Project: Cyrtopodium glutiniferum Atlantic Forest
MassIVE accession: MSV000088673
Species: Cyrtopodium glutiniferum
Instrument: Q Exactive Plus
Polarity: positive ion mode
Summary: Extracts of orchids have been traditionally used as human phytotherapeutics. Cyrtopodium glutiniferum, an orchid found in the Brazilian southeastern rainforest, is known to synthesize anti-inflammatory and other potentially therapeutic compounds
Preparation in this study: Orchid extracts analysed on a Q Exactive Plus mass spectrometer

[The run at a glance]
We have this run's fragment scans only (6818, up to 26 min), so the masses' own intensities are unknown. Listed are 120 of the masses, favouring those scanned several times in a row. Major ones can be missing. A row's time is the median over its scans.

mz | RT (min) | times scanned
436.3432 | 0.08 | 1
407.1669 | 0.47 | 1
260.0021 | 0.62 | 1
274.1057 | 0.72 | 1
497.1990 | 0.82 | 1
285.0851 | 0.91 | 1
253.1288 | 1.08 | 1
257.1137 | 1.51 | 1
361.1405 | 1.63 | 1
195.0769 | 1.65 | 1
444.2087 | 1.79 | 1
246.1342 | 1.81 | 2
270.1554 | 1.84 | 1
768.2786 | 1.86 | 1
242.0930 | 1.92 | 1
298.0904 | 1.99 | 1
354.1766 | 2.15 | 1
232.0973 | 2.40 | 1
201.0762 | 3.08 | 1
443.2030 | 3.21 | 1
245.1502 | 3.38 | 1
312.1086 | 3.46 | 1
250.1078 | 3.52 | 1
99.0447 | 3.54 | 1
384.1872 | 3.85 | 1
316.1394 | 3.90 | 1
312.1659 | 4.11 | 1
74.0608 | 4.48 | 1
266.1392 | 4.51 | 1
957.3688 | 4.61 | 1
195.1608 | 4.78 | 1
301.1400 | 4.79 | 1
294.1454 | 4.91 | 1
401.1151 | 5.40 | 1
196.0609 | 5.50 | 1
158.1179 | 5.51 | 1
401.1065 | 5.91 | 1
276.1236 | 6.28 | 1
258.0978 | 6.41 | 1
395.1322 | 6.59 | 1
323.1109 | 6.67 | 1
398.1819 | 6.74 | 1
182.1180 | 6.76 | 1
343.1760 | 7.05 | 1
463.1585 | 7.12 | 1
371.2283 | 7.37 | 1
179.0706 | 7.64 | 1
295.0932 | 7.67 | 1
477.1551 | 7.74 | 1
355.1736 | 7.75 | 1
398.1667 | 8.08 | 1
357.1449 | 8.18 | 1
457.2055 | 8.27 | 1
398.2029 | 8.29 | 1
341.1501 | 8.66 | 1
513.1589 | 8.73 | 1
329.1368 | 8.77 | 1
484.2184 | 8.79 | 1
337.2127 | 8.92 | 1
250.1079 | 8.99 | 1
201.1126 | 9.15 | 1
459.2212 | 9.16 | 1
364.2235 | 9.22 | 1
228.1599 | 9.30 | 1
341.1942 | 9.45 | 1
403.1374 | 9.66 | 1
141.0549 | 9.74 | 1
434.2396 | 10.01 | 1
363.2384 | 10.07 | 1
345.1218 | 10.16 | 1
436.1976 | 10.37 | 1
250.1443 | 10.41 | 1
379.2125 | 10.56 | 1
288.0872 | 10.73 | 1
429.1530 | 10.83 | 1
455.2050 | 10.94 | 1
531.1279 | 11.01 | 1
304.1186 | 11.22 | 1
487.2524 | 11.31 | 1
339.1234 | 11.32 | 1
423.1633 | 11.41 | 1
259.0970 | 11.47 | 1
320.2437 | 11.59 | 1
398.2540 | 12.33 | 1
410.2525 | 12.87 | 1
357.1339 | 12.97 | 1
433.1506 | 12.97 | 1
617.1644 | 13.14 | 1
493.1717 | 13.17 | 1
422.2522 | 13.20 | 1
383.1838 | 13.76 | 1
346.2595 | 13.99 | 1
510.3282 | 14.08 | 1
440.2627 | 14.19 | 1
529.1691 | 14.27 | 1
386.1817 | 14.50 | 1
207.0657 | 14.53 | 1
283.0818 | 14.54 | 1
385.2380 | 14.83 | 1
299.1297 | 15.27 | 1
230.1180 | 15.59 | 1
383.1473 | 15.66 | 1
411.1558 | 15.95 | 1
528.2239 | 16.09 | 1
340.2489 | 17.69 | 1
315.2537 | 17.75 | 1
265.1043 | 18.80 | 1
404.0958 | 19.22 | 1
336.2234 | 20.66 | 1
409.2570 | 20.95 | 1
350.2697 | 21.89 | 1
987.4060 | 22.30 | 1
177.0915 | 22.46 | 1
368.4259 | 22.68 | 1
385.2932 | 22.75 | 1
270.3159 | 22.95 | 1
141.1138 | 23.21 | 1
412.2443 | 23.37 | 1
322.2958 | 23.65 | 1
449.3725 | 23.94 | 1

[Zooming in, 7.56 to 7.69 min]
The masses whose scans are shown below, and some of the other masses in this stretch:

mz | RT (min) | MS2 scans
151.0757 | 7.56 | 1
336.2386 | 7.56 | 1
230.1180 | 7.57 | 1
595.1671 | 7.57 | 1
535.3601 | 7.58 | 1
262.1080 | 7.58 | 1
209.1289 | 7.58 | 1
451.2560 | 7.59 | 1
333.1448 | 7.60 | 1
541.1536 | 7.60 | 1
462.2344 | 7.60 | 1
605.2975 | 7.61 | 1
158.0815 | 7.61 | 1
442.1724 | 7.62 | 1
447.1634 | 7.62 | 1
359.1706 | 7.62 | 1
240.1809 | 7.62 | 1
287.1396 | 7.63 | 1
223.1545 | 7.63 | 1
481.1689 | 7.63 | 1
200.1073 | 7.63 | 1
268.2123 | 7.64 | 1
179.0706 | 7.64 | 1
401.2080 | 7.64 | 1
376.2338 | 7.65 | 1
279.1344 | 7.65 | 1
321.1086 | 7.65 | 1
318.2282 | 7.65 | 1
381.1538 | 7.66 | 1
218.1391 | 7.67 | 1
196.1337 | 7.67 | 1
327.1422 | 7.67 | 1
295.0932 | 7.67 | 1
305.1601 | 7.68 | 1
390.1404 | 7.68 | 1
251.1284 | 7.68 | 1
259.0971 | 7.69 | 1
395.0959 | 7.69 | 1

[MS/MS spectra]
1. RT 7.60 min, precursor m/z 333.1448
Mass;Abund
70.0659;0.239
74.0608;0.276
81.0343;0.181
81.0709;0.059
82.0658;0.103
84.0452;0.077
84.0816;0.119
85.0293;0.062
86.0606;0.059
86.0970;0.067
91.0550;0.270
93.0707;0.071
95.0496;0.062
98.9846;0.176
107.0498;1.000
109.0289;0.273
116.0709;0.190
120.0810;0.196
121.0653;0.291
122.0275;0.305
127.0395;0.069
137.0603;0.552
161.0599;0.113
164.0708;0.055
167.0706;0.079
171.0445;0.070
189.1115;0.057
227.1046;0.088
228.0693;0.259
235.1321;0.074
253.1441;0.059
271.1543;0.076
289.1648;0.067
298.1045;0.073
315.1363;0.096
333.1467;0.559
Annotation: Tentative composition C17H21N2O5+. This scan alone may not settle the call. Confidence 0.74.
Assigned peaks: m/z 333.1467 precursor | m/z 315.1363 C17H19N2O4+ loss of H2O | m/z 227.1046 C10H15N2O4+ | m/z 171.0445 C11H7O2+ | m/z 167.0706 C9H11O3+ | m/z 164.0708 C9H10NO2+ | m/z 161.0599 C10H9O2+ | m/z 137.0603 C8H9O2+ | m/z 127.0395 C6H7O3+ | m/z 121.0653 C8H9O+ | m/z 120.0810 C8H10N+ | m/z 116.0709 C5H10NO2+ | m/z 109.0289 C6H5O2+ | m/z 107.0498 C7H7O+ | m/z 95.0496 C6H7O+ | m/z 93.0707 C7H9+ | m/z 91.0550 C7H7+ | m/z 86.0970 C5H12N+ | m/z 86.0606 C4H8NO+ | m/z 85.0293 C4H5O2+ | m/z 84.0816 C5H10N+ | m/z 84.0452 C4H6NO+ | m/z 82.0658 C5H8N+ | m/z 81.0709 C6H9+ | m/z 81.0343 C5H5O+ | m/z 74.0608 C3H8NO+ | m/z 70.0659 C4H8N+

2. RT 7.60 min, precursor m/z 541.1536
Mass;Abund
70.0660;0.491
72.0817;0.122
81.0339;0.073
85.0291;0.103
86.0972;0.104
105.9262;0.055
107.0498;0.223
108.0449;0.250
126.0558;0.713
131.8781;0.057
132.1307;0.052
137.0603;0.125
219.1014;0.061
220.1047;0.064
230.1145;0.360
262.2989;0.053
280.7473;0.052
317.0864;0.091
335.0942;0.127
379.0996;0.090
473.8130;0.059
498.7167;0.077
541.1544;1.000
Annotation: Low-mass fragments fit 137.0603 C8H9O2+, 126.0558 C6H8NO2+, 108.0449 C6H6NO+, 107.0498 C7H7O+, 86.0972 C5H12N+, 85.0291 C4H5O2+, 81.0339 C5H5O+.

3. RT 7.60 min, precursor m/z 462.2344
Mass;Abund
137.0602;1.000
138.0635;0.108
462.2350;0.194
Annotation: Tentative formulas, best first: C21H36NO10+ 0.88. If right, neutral C21H32O10, [M+NH4]+.

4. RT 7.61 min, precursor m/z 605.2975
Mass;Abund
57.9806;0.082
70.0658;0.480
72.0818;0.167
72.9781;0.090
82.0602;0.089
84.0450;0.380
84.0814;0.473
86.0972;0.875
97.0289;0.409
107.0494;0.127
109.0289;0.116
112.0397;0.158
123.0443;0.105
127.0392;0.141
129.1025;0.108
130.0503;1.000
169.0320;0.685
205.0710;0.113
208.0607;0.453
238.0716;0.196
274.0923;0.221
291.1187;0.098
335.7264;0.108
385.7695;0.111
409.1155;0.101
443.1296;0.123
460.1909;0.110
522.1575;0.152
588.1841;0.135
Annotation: Low-mass fragments fit 130.0503 C5H8NO3+, 129.1025 C6H13N2O+, 127.0392 C6H7O3+, 123.0443 C7H7O2+, 112.0397 C5H6NO2+, 109.0289 C6H5O2+, 107.0494 C7H7O+, 97.0289 C5H5O2+, 86.0972 C5H12N+, 84.0814 C5H10N+, 84.0450 C4H6NO+, 70.0658 C4H8N+. Often a marker: 86.0972 (leucine or isoleucine immonium), 84.0814 (lysine or pipecolate immonium), 84.0450 (glutamate or glutamine fragment); isomers are possible.

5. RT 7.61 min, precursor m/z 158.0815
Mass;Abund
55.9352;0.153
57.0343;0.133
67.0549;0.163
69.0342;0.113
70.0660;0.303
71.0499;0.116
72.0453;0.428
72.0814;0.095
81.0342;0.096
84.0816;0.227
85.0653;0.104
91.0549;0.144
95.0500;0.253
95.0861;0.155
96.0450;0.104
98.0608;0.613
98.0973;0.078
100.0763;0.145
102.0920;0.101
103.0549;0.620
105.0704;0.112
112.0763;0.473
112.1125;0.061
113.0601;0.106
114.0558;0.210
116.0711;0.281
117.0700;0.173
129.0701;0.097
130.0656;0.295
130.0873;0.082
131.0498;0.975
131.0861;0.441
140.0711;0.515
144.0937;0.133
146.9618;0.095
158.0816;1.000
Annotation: Ion C7H12NO3+, likely [M+H]+ of C7H11NO3; structure open. Confidence 0.73.
Assigned peaks: m/z 158.0816 precursor | m/z 140.0711 C7H10NO2+ loss of H2O | m/z 130.0873 C6H12NO2+ loss of CO | m/z 116.0711 C5H10NO2+ loss of C2H2O | m/z 114.0558 C5H8NO2+ loss of C2H4O | m/z 113.0601 C6H9O2+ loss of CH3NO | m/z 112.0763 C6H10NO+ loss of CH2O2 | m/z 102.0920 C5H12NO+ loss of C2O2 | m/z 100.0763 C5H10NO+ loss of C2H2O2 | m/z 98.0608 C5H8NO+ loss of C2H4O2 | m/z 96.0450 C5H6NO+ loss of C2H6O2 | m/z 95.0500 C6H7O+ loss of CH5NO2 | m/z 85.0653 C5H9O+ loss of C2H3NO2 | m/z 84.0816 C5H10N+ loss of C2H2O3 | m/z 81.0342 C5H5O+ loss of C2H7NO2 | m/z 72.0814 C4H10N+ loss of C3H2O3 | m/z 72.0453 C3H6NO+ loss of C4H6O2 | m/z 71.0499 C4H7O+ loss of C3H5NO2 | m/z 70.0660 C4H8N+ loss of C3H4O3 | m/z 69.0342 C4H5O+ loss of C3H7NO2 | m/z 67.0549 C5H7+ loss of C2H5NO3 | m/z 57.0343 C3H5O+

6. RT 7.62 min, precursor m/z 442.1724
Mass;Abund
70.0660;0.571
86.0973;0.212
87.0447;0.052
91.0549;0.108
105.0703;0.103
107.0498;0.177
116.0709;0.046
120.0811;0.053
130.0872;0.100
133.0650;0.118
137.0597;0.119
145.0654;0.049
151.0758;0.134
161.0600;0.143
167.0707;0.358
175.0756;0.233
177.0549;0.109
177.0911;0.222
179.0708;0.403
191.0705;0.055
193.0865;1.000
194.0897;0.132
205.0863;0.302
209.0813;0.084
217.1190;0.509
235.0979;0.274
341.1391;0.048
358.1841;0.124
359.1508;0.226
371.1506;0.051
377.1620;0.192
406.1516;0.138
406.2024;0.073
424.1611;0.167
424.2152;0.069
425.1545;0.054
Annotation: Precursor loses 2 H2O to 406.1516. Low-mass fragments fit 133.0650 C9H9O+, 130.0872 C6H12NO2+, 120.0811 C8H10N+, 107.0498 C7H7O+, 105.0703 C8H9+, 91.0549 C7H7+, 87.0447 C4H7O2+, 86.0973 C5H12N+. Often a marker: 86.0973 (leucine or isoleucine immonium); isomers are possible.

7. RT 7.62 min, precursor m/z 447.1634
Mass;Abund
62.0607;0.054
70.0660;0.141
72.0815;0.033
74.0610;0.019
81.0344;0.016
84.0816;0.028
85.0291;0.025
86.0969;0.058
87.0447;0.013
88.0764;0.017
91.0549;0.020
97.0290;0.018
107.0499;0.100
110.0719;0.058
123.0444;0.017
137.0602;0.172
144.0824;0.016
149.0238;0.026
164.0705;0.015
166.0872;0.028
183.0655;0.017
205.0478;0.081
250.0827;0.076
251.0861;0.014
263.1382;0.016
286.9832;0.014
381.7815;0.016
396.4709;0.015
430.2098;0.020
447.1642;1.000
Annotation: Low-mass fragments fit 166.0872 C9H12NO2+, 149.0238 C8H5O3+, 123.0444 C7H7O2+, 110.0719 C5H8N3+, 107.0499 C7H7O+, 97.0290 C5H5O2+, 91.0549 C7H7+, 88.0764 C4H10NO+, 87.0447 C4H7O2+, 86.0969 C5H12N+, 85.0291 C4H5O2+, 84.0816 C5H10N+, 81.0344 C5H5O+, 72.0815 C4H10N+, 62.0607 C2H8NO+. Often a marker: 149.0238 (phthalate), 110.0719 (histidine immonium), 86.0969 (leucine or isoleucine immonium); isomers are possible.

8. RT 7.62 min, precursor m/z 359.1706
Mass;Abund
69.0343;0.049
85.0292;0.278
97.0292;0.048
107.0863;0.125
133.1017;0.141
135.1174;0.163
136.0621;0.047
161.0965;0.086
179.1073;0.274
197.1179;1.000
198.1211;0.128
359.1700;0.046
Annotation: Tentatively CC1(C)CC(OC2OC(CO)C(O)C(O)C2O)CC2(C)OC(=O)C=C12 or a related isomer (C17H26O8, [M+H]+). Confidence 0.61.
Assigned peaks: m/z 359.1700 precursor | m/z 197.1179 C11H17O3+ | m/z 179.1073 C11H15O2+ | m/z 161.0965 C11H13O+ | m/z 135.1174 C10H15+ | m/z 133.1017 C10H13+ | m/z 107.0863 C8H11+ | m/z 97.0292 C5H5O2+ | m/z 85.0292 C4H5O2+ | m/z 69.0343 C4H5O+

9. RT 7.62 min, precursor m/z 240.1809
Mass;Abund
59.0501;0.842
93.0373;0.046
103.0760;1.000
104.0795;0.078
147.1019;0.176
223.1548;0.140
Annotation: [M+NH4]+ of C10H22O5: Tetraglyme, COCCOCCOCCOCCOC. Confidence 0.99. Class: Organooxygen compounds.
Assigned peaks: m/z 223.1548 C10H23O5+ loss of NH3 | m/z 147.1019 C7H15O3+ (*CCOCCOCCOC) | m/z 103.0760 C5H11O2+ (*CCOCCOC) | m/z 59.0501 C3H7O+
Chance of each structure for C10H22O5 [M+NH4]+: Tetraglyme, COCCOCCOCCOCCOC 0.99 | something else 0.01

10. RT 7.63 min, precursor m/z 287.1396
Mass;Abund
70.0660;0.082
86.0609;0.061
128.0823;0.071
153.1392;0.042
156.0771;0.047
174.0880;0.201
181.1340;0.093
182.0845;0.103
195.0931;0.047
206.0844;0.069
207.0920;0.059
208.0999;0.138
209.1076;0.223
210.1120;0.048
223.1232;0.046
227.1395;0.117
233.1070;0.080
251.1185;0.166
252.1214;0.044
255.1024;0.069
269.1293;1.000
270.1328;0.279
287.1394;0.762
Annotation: Tentative composition C16H19N2O3+. Confidence 0.69.
Assigned peaks: m/z 287.1394 precursor | m/z 269.1293 C16H17N2O2+ loss of H2O | m/z 251.1185 C16H15N2O+ loss of 2 H2O | m/z 223.1232 C15H15N2+ loss of CH2O2 + H2O | m/z 209.1076 C14H13N2+ loss of C2H6O3 | m/z 208.0999 C14H12N2+• | m/z 207.0920 C14H11N2+ | m/z 195.0931 C13H11N2+ loss of C3H8O3 | m/z 182.0845 C12H10N2+• | m/z 86.0609 C4H8NO+ | m/z 70.0660 C4H8N+
Chance of each structure for C16H18N2O3 [M+H]+: OCC(O)C(O)CCc1nccc2c1[nH]c1ccccc12 (in silico) 0.12 | Epiisopiloturine, Cn1cnc(CC2COC(=O)C2C(O)c2ccccc2)c1 0.05 | Pilosine, Cn1cncc1CC1COC(=O)C1C(O)c1ccccc1 0.04 | something else 0.79

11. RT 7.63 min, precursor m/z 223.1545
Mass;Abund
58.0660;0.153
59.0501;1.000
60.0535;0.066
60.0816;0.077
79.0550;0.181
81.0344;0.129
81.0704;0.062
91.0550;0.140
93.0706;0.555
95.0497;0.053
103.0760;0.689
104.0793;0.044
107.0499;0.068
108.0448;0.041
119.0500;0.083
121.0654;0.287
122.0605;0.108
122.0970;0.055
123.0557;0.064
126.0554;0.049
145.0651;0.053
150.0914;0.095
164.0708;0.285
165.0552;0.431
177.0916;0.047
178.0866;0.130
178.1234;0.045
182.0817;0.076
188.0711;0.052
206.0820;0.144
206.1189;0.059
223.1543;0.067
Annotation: Appears at about the same time as scan 9, and together they fit one molecule, C10H22O5, as [M+NH4]+ there and [M+H]+ here. Tentatively Tetraglyme, COCCOCCOCCOCCOC or a related isomer (C10H22O5, [M+H]+). Confidence 0.62. Class: Organooxygen compounds.
Assigned peaks: m/z 223.1543 precursor | m/z 121.0654 C8H9O+ | m/z 107.0499 C7H7O+ | m/z 103.0760 C5H11O2+ | m/z 95.0497 C6H7O+ | m/z 93.0706 C7H9+ | m/z 91.0550 C7H7+ | m/z 81.0704 C6H9+ | m/z 81.0344 C5H5O+ | m/z 79.0550 C6H7+ | m/z 59.0501 C3H7O+
Chance of each structure for C10H22O5 [M+H]+: Tetraglyme, COCCOCCOCCOCCOC 0.24 | something else 0.76

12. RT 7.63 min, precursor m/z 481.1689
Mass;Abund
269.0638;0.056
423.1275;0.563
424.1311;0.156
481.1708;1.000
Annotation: Tentative composition C21H30NaO11+. Confidence 0.82.
Assigned peaks: m/z 481.1708 precursor | m/z 423.1275 C18H24NaO10+ loss of C3H6O | m/z 269.0638 C10H14NaO7+

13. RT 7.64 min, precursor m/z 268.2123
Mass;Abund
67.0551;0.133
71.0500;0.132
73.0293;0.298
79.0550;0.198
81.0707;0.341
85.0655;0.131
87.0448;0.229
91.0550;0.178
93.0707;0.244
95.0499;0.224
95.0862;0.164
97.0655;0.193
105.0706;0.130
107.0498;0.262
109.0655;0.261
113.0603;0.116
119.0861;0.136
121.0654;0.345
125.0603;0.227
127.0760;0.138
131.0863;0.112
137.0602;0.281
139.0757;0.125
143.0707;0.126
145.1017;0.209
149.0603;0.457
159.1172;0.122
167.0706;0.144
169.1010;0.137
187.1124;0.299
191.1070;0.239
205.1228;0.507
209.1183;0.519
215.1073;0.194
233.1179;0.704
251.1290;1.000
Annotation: Tentative composition C12H30NO5+. This spectrum alone may not be enough to confirm it.

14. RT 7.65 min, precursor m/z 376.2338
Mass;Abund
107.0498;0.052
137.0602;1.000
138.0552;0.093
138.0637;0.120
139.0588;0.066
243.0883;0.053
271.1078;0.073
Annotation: Tentative composition C18H34NO7+. Confidence 0.51.
Assigned peaks: m/z 138.0552 C7H8NO2+ | m/z 137.0602 C8H9O2+ | m/z 107.0498 C7H7O+

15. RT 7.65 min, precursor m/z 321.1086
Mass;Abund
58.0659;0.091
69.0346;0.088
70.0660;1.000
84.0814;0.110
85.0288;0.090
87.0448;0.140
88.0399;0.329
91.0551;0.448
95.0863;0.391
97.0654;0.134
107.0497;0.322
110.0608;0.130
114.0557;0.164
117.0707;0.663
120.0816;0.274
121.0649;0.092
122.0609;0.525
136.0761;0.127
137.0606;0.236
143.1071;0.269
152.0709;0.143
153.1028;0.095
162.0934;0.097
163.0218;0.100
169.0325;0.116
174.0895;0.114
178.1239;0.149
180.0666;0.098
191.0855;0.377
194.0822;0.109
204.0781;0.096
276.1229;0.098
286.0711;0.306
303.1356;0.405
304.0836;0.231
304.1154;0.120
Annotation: Precursor loses NH3 to 304.0836, H2O + NH3 to 286.0711. Low-mass fragments fit 153.1028 C8H13N2O+, 143.1071 C8H15O2+, 137.0606 C8H9O2+, 136.0761 C8H10NO+, 122.0609 C7H8NO+, 120.0816 C8H10N+, 117.0707 C9H9+, 114.0557 C5H8NO2+, 110.0608 C6H8NO+, 107.0497 C7H7O+, 97.0654 C6H9O+, 95.0863 C7H11+, 91.0551 C7H7+, 88.0399 C3H6NO2+, 87.0448 C4H7O2+, 85.0288 C4H5O2+, 84.0814 C5H10N+. Often a marker: 120.0816 (phenylalanine immonium), 91.0551 (benzyl or tropylium); isomers are possible.

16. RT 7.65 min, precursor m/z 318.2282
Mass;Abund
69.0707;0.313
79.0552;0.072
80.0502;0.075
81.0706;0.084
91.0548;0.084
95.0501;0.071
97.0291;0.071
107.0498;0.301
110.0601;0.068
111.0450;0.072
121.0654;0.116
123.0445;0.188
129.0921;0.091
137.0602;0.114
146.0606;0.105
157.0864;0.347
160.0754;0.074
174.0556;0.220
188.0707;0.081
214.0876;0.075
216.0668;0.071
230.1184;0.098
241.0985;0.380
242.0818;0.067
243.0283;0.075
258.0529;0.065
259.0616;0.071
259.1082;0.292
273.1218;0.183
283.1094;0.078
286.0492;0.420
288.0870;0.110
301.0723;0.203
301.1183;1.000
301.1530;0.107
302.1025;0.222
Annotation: Tentative composition C16H32NO5+. This spectrum alone may not be enough to confirm it. Much of the strong signal is not assigned to this ion.

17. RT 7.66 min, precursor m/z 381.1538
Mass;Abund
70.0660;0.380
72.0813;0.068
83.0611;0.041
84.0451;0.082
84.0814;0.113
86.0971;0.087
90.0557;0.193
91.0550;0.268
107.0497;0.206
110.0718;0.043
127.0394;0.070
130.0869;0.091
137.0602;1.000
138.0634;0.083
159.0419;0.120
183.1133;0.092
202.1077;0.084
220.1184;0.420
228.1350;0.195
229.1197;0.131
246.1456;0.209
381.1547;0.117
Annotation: Elutes with scan 8, and together they fit one molecule, C17H26O8, as [M+H]+ there and [M+Na]+ here. Without that clue: Low-mass fragments fit 130.0869 C6H12NO2+, 127.0394 C6H7O3+, 107.0497 C7H7O+, 91.0550 C7H7+, 90.0557 C3H8NO2+, 86.0971 C5H12N+, 84.0814 C5H10N+, 84.0451 C4H6NO+, 72.0813 C4H10N+. Often a marker: 91.0550 (benzyl or tropylium); isomers are possible.

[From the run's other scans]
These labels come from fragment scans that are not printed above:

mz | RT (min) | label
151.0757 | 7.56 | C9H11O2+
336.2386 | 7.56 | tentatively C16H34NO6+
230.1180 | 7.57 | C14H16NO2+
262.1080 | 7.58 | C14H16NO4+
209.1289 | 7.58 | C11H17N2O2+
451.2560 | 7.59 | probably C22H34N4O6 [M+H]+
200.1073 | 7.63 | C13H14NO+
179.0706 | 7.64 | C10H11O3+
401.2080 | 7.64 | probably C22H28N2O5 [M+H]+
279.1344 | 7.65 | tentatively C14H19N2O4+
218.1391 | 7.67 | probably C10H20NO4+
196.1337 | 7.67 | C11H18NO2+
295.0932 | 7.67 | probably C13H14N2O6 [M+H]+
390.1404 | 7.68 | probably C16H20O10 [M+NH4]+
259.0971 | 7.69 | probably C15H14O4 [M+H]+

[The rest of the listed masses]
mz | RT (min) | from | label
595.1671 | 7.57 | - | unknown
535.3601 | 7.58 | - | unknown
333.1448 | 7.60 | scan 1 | tentatively C17H21N2O5+
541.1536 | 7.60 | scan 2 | unknown
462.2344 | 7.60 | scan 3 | unknown
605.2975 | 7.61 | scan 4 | unknown
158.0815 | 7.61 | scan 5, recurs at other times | probably C7H11NO3 [M+H]+ (perhaps background, or a peak's tail)
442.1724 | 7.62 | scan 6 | unknown
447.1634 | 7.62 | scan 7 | unknown
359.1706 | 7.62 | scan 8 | tentatively CC1(C)CC(OC2OC(CO)C(O)C(O)C2O)CC2(C)OC(=O)C=C12 or an isomer, C17H26O8 [M+H]+
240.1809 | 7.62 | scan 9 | Tetraglyme, C10H22O5 [M+NH4]+, usually a lab contaminant
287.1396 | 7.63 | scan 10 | tentatively C16H19N2O3+
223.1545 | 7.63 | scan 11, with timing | probably [M+H]+ of the molecule that gives 240.1809 (Tetraglyme), usually a lab contaminant
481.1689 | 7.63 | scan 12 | tentatively C21H30NaO11+
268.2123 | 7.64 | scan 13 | tentatively C12H30NO5+
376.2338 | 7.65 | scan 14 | tentatively C18H34NO7+
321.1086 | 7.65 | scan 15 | unknown
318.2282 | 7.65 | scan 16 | tentatively C16H32NO5+ (the spectrum may be mixed)
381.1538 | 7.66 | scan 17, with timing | probably [M+Na]+ of the molecule that gives 359.1706 (C17H26O8)
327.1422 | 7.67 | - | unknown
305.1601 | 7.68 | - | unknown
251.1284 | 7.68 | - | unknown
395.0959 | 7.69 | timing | probably [M+Na]+ of the molecule that gives 390.1404 (C16H20O10)

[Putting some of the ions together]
- At 7.62 min, 2 masses probably come from one molecule, tentatively CC1(C)CC(OC2OC(CO)C(O)C(O)C2O)CC2(C)OC(=O)C=C12 or an isomer (C17H26O8): 359.1706 [M+H]+ and 381.1538 [M+Na]+.
- At 7.62 min, 2 masses probably come from one molecule, Tetraglyme (C10H22O5), usually a lab contaminant: 240.1809 [M+NH4]+ and 223.1545 [M+H]+.
- At 7.68 min, 2 masses probably come from one molecule, C16H20O10: 390.1404 [M+NH4]+ and 395.0959 [M+Na]+.